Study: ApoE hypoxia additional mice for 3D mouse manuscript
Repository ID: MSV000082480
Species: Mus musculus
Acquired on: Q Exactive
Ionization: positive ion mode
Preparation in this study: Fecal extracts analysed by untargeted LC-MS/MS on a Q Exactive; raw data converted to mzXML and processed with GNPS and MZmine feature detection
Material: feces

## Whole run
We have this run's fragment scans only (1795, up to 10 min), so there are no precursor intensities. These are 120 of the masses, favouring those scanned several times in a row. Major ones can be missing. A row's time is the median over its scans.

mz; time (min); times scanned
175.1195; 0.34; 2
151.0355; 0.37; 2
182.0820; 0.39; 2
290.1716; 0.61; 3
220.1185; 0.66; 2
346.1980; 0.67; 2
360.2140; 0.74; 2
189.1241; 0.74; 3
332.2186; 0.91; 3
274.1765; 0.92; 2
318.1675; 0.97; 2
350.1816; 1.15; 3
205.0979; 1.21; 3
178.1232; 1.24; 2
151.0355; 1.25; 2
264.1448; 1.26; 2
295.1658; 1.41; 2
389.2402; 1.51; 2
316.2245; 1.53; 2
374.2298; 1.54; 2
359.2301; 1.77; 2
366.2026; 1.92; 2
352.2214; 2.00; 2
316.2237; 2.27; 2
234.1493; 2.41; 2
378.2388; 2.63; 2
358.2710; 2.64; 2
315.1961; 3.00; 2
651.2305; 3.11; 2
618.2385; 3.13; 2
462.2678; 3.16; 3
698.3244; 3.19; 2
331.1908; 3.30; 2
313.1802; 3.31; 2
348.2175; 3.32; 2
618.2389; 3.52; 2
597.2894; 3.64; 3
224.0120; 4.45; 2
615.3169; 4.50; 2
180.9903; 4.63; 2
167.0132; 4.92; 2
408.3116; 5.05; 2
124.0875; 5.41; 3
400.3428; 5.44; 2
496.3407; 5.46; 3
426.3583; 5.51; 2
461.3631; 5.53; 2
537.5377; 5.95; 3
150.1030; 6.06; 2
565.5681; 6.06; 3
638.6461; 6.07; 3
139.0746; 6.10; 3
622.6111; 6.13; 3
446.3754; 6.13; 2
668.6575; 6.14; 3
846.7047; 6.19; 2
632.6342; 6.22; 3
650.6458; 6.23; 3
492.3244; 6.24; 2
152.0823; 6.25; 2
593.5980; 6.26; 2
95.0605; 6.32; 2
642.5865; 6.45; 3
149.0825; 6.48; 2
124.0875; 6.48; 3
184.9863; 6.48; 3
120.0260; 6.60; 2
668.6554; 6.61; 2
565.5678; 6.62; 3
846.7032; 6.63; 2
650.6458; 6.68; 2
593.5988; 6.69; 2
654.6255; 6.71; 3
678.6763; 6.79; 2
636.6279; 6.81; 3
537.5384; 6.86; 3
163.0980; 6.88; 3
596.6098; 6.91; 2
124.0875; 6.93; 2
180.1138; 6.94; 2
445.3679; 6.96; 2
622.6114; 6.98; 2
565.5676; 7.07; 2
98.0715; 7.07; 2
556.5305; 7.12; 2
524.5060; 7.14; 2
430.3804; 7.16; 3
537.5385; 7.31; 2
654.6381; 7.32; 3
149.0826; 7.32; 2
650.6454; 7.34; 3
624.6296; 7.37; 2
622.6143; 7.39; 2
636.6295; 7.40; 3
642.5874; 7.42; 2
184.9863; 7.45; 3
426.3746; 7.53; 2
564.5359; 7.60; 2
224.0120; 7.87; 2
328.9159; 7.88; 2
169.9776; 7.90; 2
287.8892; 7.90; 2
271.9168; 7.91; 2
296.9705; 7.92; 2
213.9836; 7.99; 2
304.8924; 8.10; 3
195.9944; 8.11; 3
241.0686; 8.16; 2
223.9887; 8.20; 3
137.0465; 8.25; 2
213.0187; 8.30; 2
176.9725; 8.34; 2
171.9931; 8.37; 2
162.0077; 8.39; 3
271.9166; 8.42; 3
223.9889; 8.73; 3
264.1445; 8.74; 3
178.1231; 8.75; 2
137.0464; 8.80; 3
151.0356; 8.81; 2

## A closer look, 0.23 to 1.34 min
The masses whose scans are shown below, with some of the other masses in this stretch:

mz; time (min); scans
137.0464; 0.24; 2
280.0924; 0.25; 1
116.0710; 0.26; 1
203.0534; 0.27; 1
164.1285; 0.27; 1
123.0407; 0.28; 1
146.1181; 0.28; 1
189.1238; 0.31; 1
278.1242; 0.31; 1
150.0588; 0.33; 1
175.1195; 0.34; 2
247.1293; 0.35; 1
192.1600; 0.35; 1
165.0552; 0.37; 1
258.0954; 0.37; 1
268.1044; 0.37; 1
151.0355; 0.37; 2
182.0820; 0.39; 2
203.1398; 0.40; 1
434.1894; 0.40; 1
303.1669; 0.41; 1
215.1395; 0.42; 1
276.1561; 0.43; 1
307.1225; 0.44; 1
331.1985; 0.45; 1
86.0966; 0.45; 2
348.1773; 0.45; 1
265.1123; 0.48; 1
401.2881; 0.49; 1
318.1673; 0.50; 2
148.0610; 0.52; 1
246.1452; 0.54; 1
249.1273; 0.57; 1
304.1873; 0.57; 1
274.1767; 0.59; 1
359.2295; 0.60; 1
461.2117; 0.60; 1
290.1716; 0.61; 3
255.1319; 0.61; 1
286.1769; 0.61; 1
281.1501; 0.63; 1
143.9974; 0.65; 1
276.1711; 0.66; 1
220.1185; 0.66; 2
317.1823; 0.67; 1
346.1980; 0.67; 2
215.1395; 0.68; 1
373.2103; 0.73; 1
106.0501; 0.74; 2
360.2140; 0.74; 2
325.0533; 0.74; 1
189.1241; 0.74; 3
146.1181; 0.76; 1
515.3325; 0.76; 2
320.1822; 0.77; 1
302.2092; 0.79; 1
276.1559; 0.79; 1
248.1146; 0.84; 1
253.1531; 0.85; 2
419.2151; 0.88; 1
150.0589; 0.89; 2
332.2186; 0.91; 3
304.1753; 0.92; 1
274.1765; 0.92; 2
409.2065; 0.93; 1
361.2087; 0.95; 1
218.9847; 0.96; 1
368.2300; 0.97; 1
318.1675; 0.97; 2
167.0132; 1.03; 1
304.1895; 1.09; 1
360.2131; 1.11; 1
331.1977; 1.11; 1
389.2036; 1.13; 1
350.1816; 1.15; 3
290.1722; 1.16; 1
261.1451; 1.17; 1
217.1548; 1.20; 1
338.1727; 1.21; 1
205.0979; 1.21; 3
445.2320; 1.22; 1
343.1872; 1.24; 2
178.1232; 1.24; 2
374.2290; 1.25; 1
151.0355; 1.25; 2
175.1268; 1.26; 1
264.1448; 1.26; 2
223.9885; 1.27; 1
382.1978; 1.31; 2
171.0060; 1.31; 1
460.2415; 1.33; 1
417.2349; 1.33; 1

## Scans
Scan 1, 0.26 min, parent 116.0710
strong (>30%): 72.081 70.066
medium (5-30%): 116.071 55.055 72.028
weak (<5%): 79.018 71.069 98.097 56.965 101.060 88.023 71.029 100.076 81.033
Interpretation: Ion formula C5H10NO2+; adduct and structure open. May be an in-source fragment. Confidence 1.00.
Assigned peaks: 55.055: C4H7+ (CH3NO2 lost) | 70.066: C4H8N+ (CH2O2 lost) | 72.081: C4H10N+ (CO2 lost) | 116.071: precursor

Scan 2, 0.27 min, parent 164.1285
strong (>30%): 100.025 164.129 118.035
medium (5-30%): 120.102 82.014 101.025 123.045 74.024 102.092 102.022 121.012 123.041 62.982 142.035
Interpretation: Best ion formula, uncertain: C7H18NO3+. Much of the strong signal is not assigned to this ion.

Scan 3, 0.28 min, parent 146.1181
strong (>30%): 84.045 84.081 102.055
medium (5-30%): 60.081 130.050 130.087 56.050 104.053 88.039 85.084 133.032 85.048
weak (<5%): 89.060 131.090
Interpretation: Ion formula C7H16NO2+; adduct and structure open. Confidence 0.99.
Assigned peaks: 56.050: C3H6N+ (C4H10O2 lost) | 60.081: C3H10N+ (C4H6O2 lost) | 84.045: C4H6NO+ | 84.081: C5H10N+ (C2H6O2 lost) | 88.039: C3H6NO2+ (C4H10 lost) | 102.055: C4H8NO2+ (C3H8 lost) | 130.087: C6H12NO2+ (CH4 lost)

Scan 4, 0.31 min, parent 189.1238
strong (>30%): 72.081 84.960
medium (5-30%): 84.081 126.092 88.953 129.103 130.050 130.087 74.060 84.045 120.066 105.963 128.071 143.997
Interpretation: C8H17N2O3+; most likely C8H16N2O3 as [M+H]+. No structure assigned. Confidence 0.87. Class: Carboxylic acids and derivatives.
Assigned peaks: 72.081: C4H10N+ | 74.060: C3H8NO+ | 84.045: C4H6NO+ | 84.081: C5H10N+ | 120.066: C4H10NO3+ (C4H7N lost) | 126.092: C7H12NO+ (CH5NO2 lost) | 128.071: C6H10NO2+ (C2H7NO lost) | 129.103: C6H13N2O+ (C2H4O2 lost) | 130.050: C5H8NO3+ (C3H9N lost) | 130.087: C6H12NO2+ (C2H5NO lost)
Structure candidates for C8H16N2O3 [M+H]+, most likely first: Val-L-Ala, CC(NC(=O)C(N)C(C)C)C(=O)O (0.08) | Ala-Val, CC(N)C(=O)NC(C(=O)O)C(C)C (0.04) | none of these (0.88)

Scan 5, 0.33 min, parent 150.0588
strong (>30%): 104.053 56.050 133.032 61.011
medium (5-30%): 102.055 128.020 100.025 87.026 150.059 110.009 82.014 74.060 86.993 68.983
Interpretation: Neutral formula C5H11NO2S ([M+H]+); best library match Methionine, SMILES NC(CCSC)C(=O)O. Class: Organic acids and derivatives > Carboxylic acids and derivatives.
Assigned peaks: 56.050: C3H6N+ (C2H6O2S lost) | 61.011: C2H5S+ (C3H7NO2 lost) | 74.060: C3H8NO+ (C2H4OS lost) | 87.026: C4H7S+ (CH5NO2 lost) | 102.055: C4H8NO2+ (CH4S lost) | 104.053: C4H10NS+ (CH2O2 lost) | 133.032: C5H9O2S+ (NH3 lost) | 150.059: precursor

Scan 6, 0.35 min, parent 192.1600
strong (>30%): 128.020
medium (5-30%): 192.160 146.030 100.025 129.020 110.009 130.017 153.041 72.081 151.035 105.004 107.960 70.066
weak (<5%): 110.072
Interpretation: Best ion formula, uncertain: C9H22NO3+. Much of the strong signal is not assigned to this ion.

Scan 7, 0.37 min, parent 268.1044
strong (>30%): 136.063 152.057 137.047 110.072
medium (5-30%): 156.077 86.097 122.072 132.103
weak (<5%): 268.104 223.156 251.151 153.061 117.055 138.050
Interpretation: C10H14N5O4+; most likely C10H13N5O4 as [M+H]+. No structure assigned. Confidence 0.99. Class: Purine nucleosides.
Assigned peaks: 110.072: C5H8N3+ | 122.072: C6H8N3+ | 136.063: C5H6N5+ | 137.047: C5H5N4O+ | 152.057: C5H6N5O+ | 156.077: C6H10N3O2+ | 268.104: precursor
Structure candidates for C10H13N5O4 [M+H]+, most likely first: 2'-Deoxyguanosine, N=c1nc(O)c2ncn(C3CC(O)C(CO)O3)c2[nH]1 (0.14) | none of these (0.86)

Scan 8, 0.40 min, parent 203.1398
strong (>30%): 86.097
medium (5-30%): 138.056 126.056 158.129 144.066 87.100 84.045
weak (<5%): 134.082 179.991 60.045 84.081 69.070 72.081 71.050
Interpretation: C9H19N2O3+; most likely C9H18N2O3 as [M+H]+. No structure assigned. Confidence 0.97. Class: Carboxylic acids and derivatives.
Assigned peaks: 84.045: C4H6NO+ | 86.097: C5H12N+ | 126.056: C6H8NO2+ | 134.082: C5H12NO3+ (C4H7N lost) | 144.066: C6H10NO3+ (C3H9N lost)

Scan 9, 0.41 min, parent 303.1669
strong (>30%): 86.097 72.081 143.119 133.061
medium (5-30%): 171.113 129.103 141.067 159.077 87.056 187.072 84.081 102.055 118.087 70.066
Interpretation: C12H23N4O5+; most likely C12H22N4O5 as [M+H]+. No structure assigned. Confidence 1.00. Class: Polypeptides.
Assigned peaks: 70.066: C4H8N+ | 72.081: C4H10N+ | 84.081: C5H10N+ | 86.097: C5H12N+ | 87.056: C3H7N2O+ | 102.055: C4H8NO2+ | 118.087: C5H12NO2+ | 129.103: C6H13N2O+ | 133.061: C4H9N2O3+ | 141.067: C6H9N2O2+ | 143.119: C7H15N2O+ | 159.077: C6H11N2O3+ | 171.113: C8H15N2O2+ | 187.072: C7H11N2O4+

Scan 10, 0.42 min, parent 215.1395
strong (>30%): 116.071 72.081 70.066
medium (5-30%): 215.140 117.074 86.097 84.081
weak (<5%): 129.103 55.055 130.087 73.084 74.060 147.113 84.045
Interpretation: [M+H]+ of Valylproline (C10H18N2O3); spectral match. CC(C)C(N)C(=O)N1CCCC1C(=O)O. Class: Organic acids and derivatives / Carboxylic acids and derivatives.
Assigned peaks: 55.055: C4H7+ | 70.066: C4H8N+ pyrrolinium (proline/pyrrolidine immonium) | 72.081: C4H10N+ valine immonium | 74.060: C3H8NO+ | 84.045: C4H6NO+ | 84.081: C5H10N+ | 86.097: C5H12N+ | 116.071: C5H10NO2+ (C5H9NO lost) | 129.103: C6H13N2O+ (C4H6O2 lost) | 130.087: C6H12NO2+ (C4H7NO lost) | 147.113: C6H15N2O2+ (C4H4O lost) | 215.140: precursor

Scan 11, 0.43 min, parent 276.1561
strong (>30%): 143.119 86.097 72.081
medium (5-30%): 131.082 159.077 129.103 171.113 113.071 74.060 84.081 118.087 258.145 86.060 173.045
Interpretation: C11H22N3O5+; most likely C11H21N3O5 as [M+H]+. No structure assigned. Confidence 0.98.
Assigned peaks: 72.081: C4H10N+ | 74.060: C3H8NO+ | 84.081: C5H10N+ | 86.060: C4H8NO+ | 86.097: C5H12N+ | 113.071: C5H9N2O+ | 118.087: C5H12NO2+ | 129.103: C6H13N2O+ | 131.082: C5H11N2O2+ | 143.119: C7H15N2O+ | 159.077: C6H11N2O3+ | 171.113: C8H15N2O2+ | 173.045: C7H9O5+ | 258.145: C11H20N3O4+ (H2O lost)

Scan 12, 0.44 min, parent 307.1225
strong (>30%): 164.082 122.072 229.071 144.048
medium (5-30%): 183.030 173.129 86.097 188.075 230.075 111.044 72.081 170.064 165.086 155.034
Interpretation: C14H19N4O2S+; most likely C14H19N4O2S as [M]+. No structure assigned. Confidence 0.93. Class: Diazines.
Assigned peaks: 72.081: C4H10N+ | 86.097: C5H12N+ | 111.044: C6H7O2+ | 122.072: C6H8N3+ | 144.048: C6H10NOS+ | 164.082: C8H10N3O+ | 170.064: C8H12NOS+ | 188.075: C8H14NO2S+
Structure candidates for C14H19N4O2S [M]+, most likely first: CC(=O)Nc1nc(C)ncc1C[n+]1csc(CCO)c1C (in silico) (0.20) | CC(=O)OCCc1sc[n+](Cc2cnc(C)nc2N)c1C (0.07) | none of these (0.73)

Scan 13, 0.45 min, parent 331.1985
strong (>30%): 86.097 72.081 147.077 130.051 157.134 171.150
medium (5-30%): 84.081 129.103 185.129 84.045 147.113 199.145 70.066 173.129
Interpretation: C14H27N4O5+; most likely C14H26N4O5 as [M+H]+. No structure assigned. Confidence 0.96.
Assigned peaks: 70.066: C4H8N+ | 72.081: C4H10N+ | 84.045: C4H6NO+ | 84.081: C5H10N+ | 86.097: C5H12N+ | 129.103: C6H13N2O+ | 130.051: C5H8NO3+ | 147.077: C5H11N2O3+ | 147.113: C6H15N2O2+ | 157.134: C8H17N2O+ | 171.150: C9H19N2O+ | 173.129: C8H17N2O2+ | 185.129: C9H17N2O2+ | 199.145: C10H19N2O2+
Structure candidates for C14H26N4O5 [M+H]+, most likely first: Ala-Leu-Gln, CC(C)CC(NC(=O)C(C)N)C(=O)NC(CCC(N)=O)C(=O)O (0.10) | Ile-Ala-Gln, CCC(C)C(N)C(=O)NC(C)C(=O)NC(CCC(N)=O)C(=O)O (0.06) | Leu-Ala-Gln, CC(C)CC(N)C(=O)NC(C)C(=O)NC(CCC(N)=O)C(=O)O (0.05) | Ala-Ile-Gln, CCC(C)C(NC(=O)C(C)N)C(=O)NC(CCC(N)=O)C(=O)O (0.05) | none of these (0.74)

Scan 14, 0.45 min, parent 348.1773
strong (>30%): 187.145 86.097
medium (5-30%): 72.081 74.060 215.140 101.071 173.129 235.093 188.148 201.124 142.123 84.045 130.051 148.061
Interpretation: C14H26N3O7+; most likely C14H25N3O7 as [M+H]+. No structure assigned. Confidence 0.98. Class: Polypeptides.
Assigned peaks: 72.081: C4H10N+ | 74.060: C3H8NO+ | 84.045: C4H6NO+ | 86.097: C5H12N+ | 101.071: C4H9N2O+ | 130.051: C5H8NO3+ | 142.123: C8H16NO+ | 148.061: C5H10NO4+ | 173.129: C8H17N2O2+ | 187.145: C9H19N2O2+ | 201.124: C9H17N2O3+ | 215.140: C10H19N2O3+ | 235.093: C8H15N2O6+
Structure candidates for C14H25N3O7 [M+H]+, most likely first: Ile-Thr-Asp, CCC(C)C(N)C(=O)NC(C(=O)NC(CC(=O)O)C(=O)O)C(C)O (0.10) | Leu-Thr-Asp, CC(C)CC(N)C(=O)NC(C(=O)NC(CC(=O)O)C(=O)O)C(C)O (0.07) | none of these (0.83)

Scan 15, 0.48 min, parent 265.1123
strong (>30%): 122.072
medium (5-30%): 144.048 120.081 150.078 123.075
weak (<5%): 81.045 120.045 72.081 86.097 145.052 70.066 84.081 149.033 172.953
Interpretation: Ion formula C12H17N4OS+; adduct and structure open. Confidence 1.00. Class: Diazines.
Assigned peaks: 120.081: C8H10N+ | 122.072: C6H8N3+ | 144.048: C6H10NOS+

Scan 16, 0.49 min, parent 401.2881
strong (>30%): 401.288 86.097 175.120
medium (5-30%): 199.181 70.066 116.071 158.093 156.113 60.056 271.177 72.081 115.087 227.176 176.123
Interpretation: [M+H]+ of C18H36N6O4: isoleucylleucylarginine, CCC(C)C(N)C(=O)NC(CC(C)C)C(=O)NC(CCCN=C(N)N)C(=O)O, or an isomer much like it. Confidence 0.97. Class: Polypeptides.
Assigned peaks: 70.066: C4H8N+ | 72.081: C4H10N+ | 86.097: C5H12N+ | 115.087: C5H11N2O+ | 116.071: C5H10NO2+ | 156.113: C7H14N3O+ | 158.093: C6H12N3O2+ | 175.120: C6H15N4O2+ | 199.181: C11H23N2O+ | 227.176: C12H23N2O2+ | 271.177: C12H23N4O3+ | 401.288: precursor

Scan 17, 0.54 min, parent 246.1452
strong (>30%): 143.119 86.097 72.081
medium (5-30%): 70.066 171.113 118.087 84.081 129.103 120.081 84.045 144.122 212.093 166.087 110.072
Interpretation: C10H20N3O4+; most likely C10H19N3O4 as [M+H]+. No structure assigned. Confidence 0.99. Class: Carboxylic acids and derivatives.
Assigned peaks: 70.066: C4H8N+ | 72.081: C4H10N+ | 84.045: C4H6NO+ | 84.081: C5H10N+ | 86.097: C5H12N+ | 110.072: C5H8N3+ | 118.087: C5H12NO2+ | 120.081: C8H10N+ | 129.103: C6H13N2O+ | 143.119: C7H15N2O+ | 166.087: C9H12NO2+ | 171.113: C8H15N2O2+ (C2H5NO2 lost)
Structure candidates for C10H19N3O4 [M+H]+, most likely first: Gly-Leu-Gly, CC(C)CC(NC(=O)CN)C(=O)NCC(=O)O (0.10) | Gly-Ile-Gly, CCC(C)C(NC(=O)CN)C(=O)NCC(=O)O (0.06) | none of these (0.84)

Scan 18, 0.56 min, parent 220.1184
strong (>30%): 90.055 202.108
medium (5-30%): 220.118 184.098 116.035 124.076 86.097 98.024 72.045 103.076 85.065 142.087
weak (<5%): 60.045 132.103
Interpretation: Putatively pantothenic acid (C9H17NO5, [M+H]+): CC(C)(CO)C(O)C(=O)NCCC(=O)O. Compound class: Organic oxygen compounds / Organooxygen compounds.
Assigned peaks: 72.045: C3H6NO+ | 85.065: C5H9O+ | 86.097: C5H12N+ | 90.055: C3H8NO2+ | 98.024: C4H4NO2+ | 103.076: C5H11O2+ | 116.035: C4H6NO3+ | 124.076: C7H10NO+ | 142.087: C7H12NO2+ (C2H6O3 lost) | 184.098: C9H14NO3+ (2 H2O lost) | 202.108: C9H16NO4+ (H2O lost) | 220.118: precursor

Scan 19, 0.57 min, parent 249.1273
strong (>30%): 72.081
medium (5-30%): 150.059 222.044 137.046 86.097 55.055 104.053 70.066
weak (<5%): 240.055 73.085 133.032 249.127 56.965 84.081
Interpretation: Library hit: N(C(=O)C(N)C(C)C)C(CCSC)C(=O)O; C10H20N2O3S; [M+H]+. Belongs to Organic acids and derivatives / Carboxylic acids and derivatives.
Assigned peaks: 55.055: C4H7+ | 70.066: C4H8N+ | 72.081: C4H10N+ valine immonium | 84.081: C5H10N+ | 86.097: C5H12N+ | 104.053: C4H10NS+ | 133.032: C5H9O2S+ | 150.059: C5H12NO2S+ (C5H9NO lost) | 249.127: precursor

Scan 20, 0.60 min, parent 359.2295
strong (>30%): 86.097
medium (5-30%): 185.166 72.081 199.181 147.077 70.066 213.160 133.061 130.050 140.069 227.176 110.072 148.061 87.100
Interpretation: C16H31N4O5+; most likely C16H30N4O5 as [M+H]+. No structure assigned. Confidence 0.98. Class: Polypeptides.
Assigned peaks: 70.066: C4H8N+ | 72.081: C4H10N+ | 86.097: C5H12N+ | 110.072: C5H8N3+ | 130.050: C5H8NO3+ | 133.061: C4H9N2O3+ | 147.077: C5H11N2O3+ | 148.061: C5H10NO4+ | 185.166: C10H21N2O+ | 199.181: C11H23N2O+ | 213.160: C11H21N2O2+ | 227.176: C12H23N2O2+

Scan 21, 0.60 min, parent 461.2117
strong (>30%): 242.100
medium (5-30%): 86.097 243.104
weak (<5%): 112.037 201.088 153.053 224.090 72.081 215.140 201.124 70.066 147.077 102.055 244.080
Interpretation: Elutes with scan 18, and together they fit one molecule, C9H17NO5, as [M+H]+ there and [2M+Na]+ here. So this ion is probably C18H34N2NaO10+.
Assigned peaks: 86.097: C5H12N+ | 242.100: C9H17NNaO5+

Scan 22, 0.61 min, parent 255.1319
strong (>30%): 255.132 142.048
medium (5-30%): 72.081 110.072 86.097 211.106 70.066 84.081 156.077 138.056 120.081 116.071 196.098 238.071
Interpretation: C10H20N2NaO4+; most likely C10H20N2O4 as [M+Na]+. No structure assigned. Confidence 0.92. Class: Carboxylic acids and derivatives.
Assigned peaks: 70.066: C4H8N+ | 72.081: C4H10N+ | 84.081: C5H10N+ | 86.097: C5H12N+ | 116.071: C5H10NO2+ | 120.081: C8H10N+ | 138.056: C7H8NO2+ | 142.048: C4H9NNaO3+ | 196.098: C10H14NO3+ | 211.106: C8H16N2NaO3+ (C2H4O lost) | 255.132: precursor

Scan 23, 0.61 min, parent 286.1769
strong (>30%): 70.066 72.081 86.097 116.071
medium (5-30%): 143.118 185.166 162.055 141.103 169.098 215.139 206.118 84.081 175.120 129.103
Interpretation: C13H24N3O4+; most likely C13H23N3O4 as [M+H]+. No structure assigned. Confidence 0.98. Class: Carboxylic acids and derivatives.
Assigned peaks: 70.066: C4H8N+ | 72.081: C4H10N+ | 84.081: C5H10N+ | 86.097: C5H12N+ | 116.071: C5H10NO2+ | 129.103: C6H13N2O+ | 141.103: C7H13N2O+ | 143.118: C7H15N2O+ | 169.098: C8H13N2O2+ | 185.166: C10H21N2O+ | 206.118: C12H16NO2+ | 215.139: C10H19N2O3+ (C3H5NO lost)

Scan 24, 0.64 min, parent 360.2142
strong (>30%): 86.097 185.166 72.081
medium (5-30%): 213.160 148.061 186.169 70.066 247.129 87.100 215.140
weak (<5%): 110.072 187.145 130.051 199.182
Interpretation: C16H30N3O6+; most likely C16H29N3O6 as [M+H]+. No structure assigned. Confidence 0.96. Class: Polypeptides.
Assigned peaks: 70.066: C4H8N+ | 72.081: C4H10N+ | 86.097: C5H12N+ | 110.072: C5H8N3+ | 148.061: C5H10NO4+ | 185.166: C10H21N2O+ | 213.160: C11H21N2O2+ | 215.140: C10H19N2O3+ | 247.129: C10H19N2O5+
Structure candidates for C16H29N3O6 [M+H]+, most likely first: Ile-Val-Glu, CCC(C)C(N)C(=O)NC(C(=O)NC(CCC(=O)O)C(=O)O)C(C)C (0.48) | Leu-Val-Glu, CC(C)CC(N)C(=O)NC(C(=O)NC(CCC(=O)O)C(=O)O)C(C)C (0.06) | Val-Ile-Glu, CCC(C)C(NC(=O)C(N)C(C)C)C(=O)NC(CCC(=O)O)C(=O)O (0.04) | none of these (0.42)

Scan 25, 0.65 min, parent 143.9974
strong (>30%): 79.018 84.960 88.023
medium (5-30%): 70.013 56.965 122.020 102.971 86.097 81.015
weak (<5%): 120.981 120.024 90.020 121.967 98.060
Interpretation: By mass alone: 79.018 C5H3O+. No formula scored well. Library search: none.

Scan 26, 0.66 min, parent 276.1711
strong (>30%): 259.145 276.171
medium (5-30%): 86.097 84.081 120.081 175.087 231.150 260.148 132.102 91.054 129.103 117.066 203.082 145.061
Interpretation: Ion formula C15H22N3O2+; adduct and structure open. Confidence 1.00. Class: Carboxylic acids and derivatives.
Assigned peaks: 84.081: C5H10N+ | 86.097: C5H12N+ | 91.054: C7H7+ | 117.066: C4H9N2O2+ | 120.081: C8H10N+ | 129.103: C6H13N2O+ | 132.102: C6H14NO2+ | 175.087: C10H11N2O+ | 203.082: C11H11N2O2+ (C4H11N lost) | 231.150: C14H19N2O+ (CH3NO lost) | 259.145: C15H19N2O2+ (NH3 lost) | 276.171: precursor
Structure candidates for C15H21N3O2 [M+H]+, most likely first: 3-(4-aminobutyl)-6-benzylpiperazine-2,5-dione, NCCCCC1NC(=O)C(Cc2ccccc2)NC1=O (0.41) | none of these (0.59)

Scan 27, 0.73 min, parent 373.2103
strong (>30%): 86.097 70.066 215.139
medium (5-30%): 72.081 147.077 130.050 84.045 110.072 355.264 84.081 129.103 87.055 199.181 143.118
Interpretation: C16H29N4O6+; most likely C16H28N4O6 as [M+H]+. No structure assigned. Confidence 0.90.
Assigned peaks: 70.066: C4H8N+ | 72.081: C4H10N+ | 84.045: C4H6NO+ | 84.081: C5H10N+ | 86.097: C5H12N+ | 87.055: C3H7N2O+ | 110.072: C5H8N3+ | 129.103: C6H13N2O+ | 130.050: C5H8NO3+ | 143.118: C7H15N2O+ | 147.077: C5H11N2O3+ | 199.181: C11H23N2O+ | 215.139: C10H19N2O3+

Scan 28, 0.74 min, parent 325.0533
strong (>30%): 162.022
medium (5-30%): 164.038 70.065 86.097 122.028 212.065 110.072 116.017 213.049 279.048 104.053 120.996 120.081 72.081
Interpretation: C10H16N2O6S2, [M+H]+: N,N'-Diacetyl-L-cystine or an isomer (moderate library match). CC(=O)NC(CSSCC(NC(C)=O)C(=O)O)C(=O)O. (Carboxylic acids and derivatives).
Assigned peaks: 116.017: C4H6NOS+ | 120.996: C3H5O3S+ | 122.028: C3H8NO2S+ | 162.022: C5H8NO3S+ | 164.038: C5H10NO3S+ | 279.048: C9H15N2O4S2+ (CH2O2 lost)

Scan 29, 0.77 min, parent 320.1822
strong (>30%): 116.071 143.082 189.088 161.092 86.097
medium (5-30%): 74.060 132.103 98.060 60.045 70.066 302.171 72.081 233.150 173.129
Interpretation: C13H26N3O6+; most likely C13H25N3O6 as [M+H]+. No structure assigned. Confidence 0.98. Class: Carboxylic acids and derivatives.
Assigned peaks: 60.045: C2H6NO+ | 70.066: C4H8N+ | 72.081: C4H10N+ | 74.060: C3H8NO+ | 86.097: C5H12N+ | 98.060: C5H8NO+ | 116.071: C5H10NO2+ | 132.103: C6H14NO2+ | 143.082: C6H11N2O2+ | 161.092: C6H13N2O3+ | 173.129: C8H17N2O2+ | 189.088: C7H13N2O4+ | 233.150: C10H21N2O4+ (C3H5NO2 lost) | 302.171: C13H24N3O5+ (H2O lost)
Structure candidates for C13H25N3O6 [M+H]+, most likely first: Ser-Thr-Ile, CCC(C)C(NC(=O)C(NC(=O)C(N)CO)C(C)O)C(=O)O (0.11) | Ser-Thr-Leu, CC(C)CC(NC(=O)C(NC(=O)C(N)CO)C(C)O)C(=O)O (0.10) | none of these (0.79)

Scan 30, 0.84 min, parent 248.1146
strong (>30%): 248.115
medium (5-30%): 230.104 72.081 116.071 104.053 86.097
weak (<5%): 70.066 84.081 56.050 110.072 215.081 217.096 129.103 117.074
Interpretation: Best ion formula, uncertain: C11H14N5O2+. Confidence 0.54.
Assigned peaks: 56.050: C3H6N+ | 70.066: C4H8N+ | 72.081: C4H10N+ | 84.081: C5H10N+ | 110.072: C5H8N3+ | 116.071: C5H10NO2+ | 215.081: C10H9N5O+• | 217.096: C10H11N5O+• | 230.104: C11H12N5O+ (H2O lost) | 248.115: precursor

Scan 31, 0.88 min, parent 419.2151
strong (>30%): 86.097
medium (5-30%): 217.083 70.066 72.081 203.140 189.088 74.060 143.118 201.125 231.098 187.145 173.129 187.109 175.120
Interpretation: C17H31N4O8+; most likely C17H30N4O8 as [M+H]+. No structure assigned. Confidence 0.94.
Assigned peaks: 70.066: C4H8N+ | 72.081: C4H10N+ | 74.060: C3H8NO+ | 86.097: C5H12N+ | 143.118: C7H15N2O+ | 173.129: C8H17N2O2+ | 175.120: C6H15N4O2+ | 187.109: C8H15N2O3+ | 187.145: C9H19N2O2+ | 189.088: C7H13N2O4+ | 201.125: C9H17N2O3+ | 203.140: C9H19N2O3+ | 217.083: C8H13N2O5+ | 231.098: C9H15N2O5+

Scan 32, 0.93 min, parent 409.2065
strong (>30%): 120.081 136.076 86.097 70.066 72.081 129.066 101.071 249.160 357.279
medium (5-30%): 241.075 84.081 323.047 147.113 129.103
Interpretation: By mass alone: 147.113 C6H15N2O2+, 136.076 C8H10NO+, 129.103 C6H13N2O+, 129.066 C5H9N2O2+, 120.081 C8H10N+, 101.071 C4H9N2O+, 86.097 C5H12N+, 84.081 C5H10N+, 72.081 C4H10N+, 70.066 C4H8N+. Commonly read as 136.076 (tyrosine immonium), 120.081 (phenylalanine immonium), 86.097 (leucine or isoleucine immonium), though other structures fit. No formula scored well. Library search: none.

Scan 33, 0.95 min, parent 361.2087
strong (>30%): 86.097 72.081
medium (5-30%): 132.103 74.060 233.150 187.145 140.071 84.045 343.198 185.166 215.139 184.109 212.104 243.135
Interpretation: C15H29N4O6+; most likely C15H28N4O6 as [M+H]+. No structure assigned. Confidence 0.98.
Assigned peaks: 72.081: C4H10N+ | 74.060: C3H8NO+ | 84.045: C4H6NO+ | 86.097: C5H12N+ | 132.103: C6H14NO2+ | 140.071: C7H10NO2+ | 184.109: C8H14N3O2+ | 185.166: C10H21N2O+ | 187.145: C9H19N2O2+ | 212.104: C9H14N3O3+ | 215.139: C10H19N2O3+ | 233.150: C10H21N2O4+ | 243.135: C11H19N2O4+ | 343.198: C15H27N4O5+ (H2O lost)

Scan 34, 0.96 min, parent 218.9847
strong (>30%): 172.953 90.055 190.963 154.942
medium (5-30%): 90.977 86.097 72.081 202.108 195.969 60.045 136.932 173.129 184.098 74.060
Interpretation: Reads as inorganic or metal-containing ion. A better scan would help confirm this. Confidence 0.78.

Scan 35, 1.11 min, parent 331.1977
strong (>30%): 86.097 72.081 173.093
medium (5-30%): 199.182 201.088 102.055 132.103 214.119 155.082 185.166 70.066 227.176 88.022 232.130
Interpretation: C14H27N4O5+; most likely C14H26N4O5 as [M+H]+. No structure assigned. Confidence 0.72.
Assigned peaks: 70.066: C4H8N+ | 72.081: C4H10N+ | 86.097: C5H12N+ | 102.055: C4H8NO2+ | 132.103: C6H14NO2+ | 155.082: C7H11N2O2+ | 173.093: C7H13N2O3+ | 185.166: C10H21N2O+ | 199.182: C11H23N2O+ | 201.088: C8H13N2O4+ | 214.119: C9H16N3O3+ | 227.176: C12H23N2O2+ | 232.130: C9H18N3O4+ (C5H9NO lost)

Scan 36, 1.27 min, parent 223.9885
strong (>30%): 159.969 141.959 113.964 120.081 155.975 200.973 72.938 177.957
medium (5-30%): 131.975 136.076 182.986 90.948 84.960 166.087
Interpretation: Reads as inorganic or metal-containing ion. Confidence 0.80.

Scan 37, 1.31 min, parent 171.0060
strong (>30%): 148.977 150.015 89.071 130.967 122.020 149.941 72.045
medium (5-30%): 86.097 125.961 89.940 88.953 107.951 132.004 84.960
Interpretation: Reads as inorganic or metal-containing ion. Confidence 0.80.

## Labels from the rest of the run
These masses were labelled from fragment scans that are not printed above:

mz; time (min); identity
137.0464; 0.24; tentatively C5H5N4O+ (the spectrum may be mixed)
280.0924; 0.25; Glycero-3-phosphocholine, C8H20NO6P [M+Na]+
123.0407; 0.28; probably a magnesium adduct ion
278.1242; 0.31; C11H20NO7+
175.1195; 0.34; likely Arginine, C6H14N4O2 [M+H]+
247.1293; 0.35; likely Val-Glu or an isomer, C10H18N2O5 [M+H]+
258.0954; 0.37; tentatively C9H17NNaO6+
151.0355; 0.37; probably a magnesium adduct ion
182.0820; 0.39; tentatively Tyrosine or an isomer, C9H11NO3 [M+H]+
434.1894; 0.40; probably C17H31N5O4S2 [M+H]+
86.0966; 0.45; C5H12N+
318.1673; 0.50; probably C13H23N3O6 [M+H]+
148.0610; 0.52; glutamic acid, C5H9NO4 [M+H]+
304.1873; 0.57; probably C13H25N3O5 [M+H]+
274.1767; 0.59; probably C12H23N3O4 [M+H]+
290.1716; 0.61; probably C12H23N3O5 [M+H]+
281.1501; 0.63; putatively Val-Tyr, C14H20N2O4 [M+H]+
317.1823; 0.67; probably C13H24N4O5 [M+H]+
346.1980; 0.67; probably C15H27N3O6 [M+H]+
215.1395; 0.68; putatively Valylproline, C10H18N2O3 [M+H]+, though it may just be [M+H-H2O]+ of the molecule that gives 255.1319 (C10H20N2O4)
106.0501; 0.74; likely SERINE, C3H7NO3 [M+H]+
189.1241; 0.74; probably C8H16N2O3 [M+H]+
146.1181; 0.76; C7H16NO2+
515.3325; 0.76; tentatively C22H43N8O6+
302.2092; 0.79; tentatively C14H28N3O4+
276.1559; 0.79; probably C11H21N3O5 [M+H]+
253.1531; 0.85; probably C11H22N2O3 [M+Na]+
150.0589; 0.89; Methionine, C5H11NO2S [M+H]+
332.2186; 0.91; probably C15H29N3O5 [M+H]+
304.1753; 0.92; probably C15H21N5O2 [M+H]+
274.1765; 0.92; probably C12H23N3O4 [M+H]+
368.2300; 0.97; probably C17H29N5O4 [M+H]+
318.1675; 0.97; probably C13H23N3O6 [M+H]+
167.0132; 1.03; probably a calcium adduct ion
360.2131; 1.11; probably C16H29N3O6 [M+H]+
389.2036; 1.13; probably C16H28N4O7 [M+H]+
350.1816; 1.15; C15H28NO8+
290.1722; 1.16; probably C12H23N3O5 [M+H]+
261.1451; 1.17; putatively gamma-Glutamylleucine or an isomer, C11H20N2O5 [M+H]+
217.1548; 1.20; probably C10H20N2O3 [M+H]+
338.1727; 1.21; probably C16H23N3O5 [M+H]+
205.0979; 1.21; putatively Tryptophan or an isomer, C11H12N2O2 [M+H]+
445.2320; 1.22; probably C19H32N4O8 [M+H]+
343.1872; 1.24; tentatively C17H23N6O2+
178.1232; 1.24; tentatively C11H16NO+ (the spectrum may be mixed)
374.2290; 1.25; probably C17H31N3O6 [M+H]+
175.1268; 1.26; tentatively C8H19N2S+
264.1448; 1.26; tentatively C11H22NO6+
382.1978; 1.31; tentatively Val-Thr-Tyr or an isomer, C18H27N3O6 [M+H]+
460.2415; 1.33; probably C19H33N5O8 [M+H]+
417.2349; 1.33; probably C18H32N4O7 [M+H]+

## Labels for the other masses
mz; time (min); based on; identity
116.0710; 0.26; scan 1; C5H10NO2+
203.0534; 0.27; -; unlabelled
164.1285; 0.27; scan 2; tentatively C7H18NO3+ (the spectrum may be mixed)
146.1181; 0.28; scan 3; C7H16NO2+
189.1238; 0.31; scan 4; probably C8H16N2O3 [M+H]+
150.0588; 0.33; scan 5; putatively Methionine, C5H11NO2S [M+H]+
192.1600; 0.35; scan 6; tentatively C9H22NO3+ (the spectrum may be mixed)
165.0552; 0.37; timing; probably [M+H-NH3]+ of the molecule that gives 182.0820 (tentatively Tyrosine or an isomer)
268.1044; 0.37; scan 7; probably C10H13N5O4 [M+H]+
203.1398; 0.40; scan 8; probably C9H18N2O3 [M+H]+
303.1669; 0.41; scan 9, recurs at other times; probably C12H22N4O5 [M+H]+ (perhaps background, or a peak's tail)
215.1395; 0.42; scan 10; putatively Valylproline, C10H18N2O3 [M+H]+
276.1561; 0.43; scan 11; probably C11H21N3O5 [M+H]+
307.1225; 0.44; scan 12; probably C14H19N4O2S [M]+
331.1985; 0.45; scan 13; probably C14H26N4O5 [M+H]+
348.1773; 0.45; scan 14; probably C14H25N3O7 [M+H]+
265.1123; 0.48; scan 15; C12H17N4OS+
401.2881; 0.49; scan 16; isoleucylleucylarginine or an isomer, C18H36N6O4 [M+H]+
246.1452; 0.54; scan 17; probably C10H19N3O4 [M+H]+
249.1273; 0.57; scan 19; putatively CSCCC(NC(=O)C(N)C(C)C)C(=O)O, C10H20N2O3S [M+H]+
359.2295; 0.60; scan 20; probably C16H30N4O5 [M+H]+
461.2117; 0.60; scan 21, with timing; probably [2M+Na]+ of the molecule that gives 220.1185 (putatively pantothenic acid)
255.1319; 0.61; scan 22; probably C10H20N2O4 [M+Na]+
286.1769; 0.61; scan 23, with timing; probably [M+H-H2O]+ of the molecule that gives 304.1873 (C13H25N3O5)
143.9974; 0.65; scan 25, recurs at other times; unlabelled (perhaps background, or a peak's tail)
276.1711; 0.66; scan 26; C15H22N3O2+
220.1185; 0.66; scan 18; putatively pantothenic acid, C9H17NO5 [M+H]+
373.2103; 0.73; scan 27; probably C16H28N4O6 [M+H]+
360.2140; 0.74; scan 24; probably C16H29N3O6 [M+H]+
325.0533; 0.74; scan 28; tentatively N,N'-Diacetyl-L-cystine or an isomer, C10H16N2O6S2 [M+H]+
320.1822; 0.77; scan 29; probably C13H25N3O6 [M+H]+
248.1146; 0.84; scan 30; tentatively C11H14N5O2+
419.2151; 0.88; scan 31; probably C17H30N4O8 [M+H]+
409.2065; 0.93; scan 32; unlabelled
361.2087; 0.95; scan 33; probably C15H28N4O6 [M+H]+
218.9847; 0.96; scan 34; probably an inorganic or metal-containing ion
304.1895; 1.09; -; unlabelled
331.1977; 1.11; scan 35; probably C14H26N4O5 [M+H]+
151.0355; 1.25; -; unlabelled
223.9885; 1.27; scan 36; probably an inorganic or metal-containing ion
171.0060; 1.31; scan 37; probably an inorganic or metal-containing ion

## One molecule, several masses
- At 0.39 min, 2 masses probably come from one molecule, tentatively Tyrosine or an isomer (C9H11NO3): 182.0820 [M+H]+ and 165.0552 [M+H-NH3]+.
- At 0.57 min, 2 masses probably come from one molecule, C13H25N3O5: 304.1873 [M+H]+ and 286.1769 [M+H-H2O]+.
- At 0.66 min, 2 masses probably come from one molecule, putatively pantothenic acid (C9H17NO5): 220.1185 [M+H]+ and 461.2117 [2M+Na]+.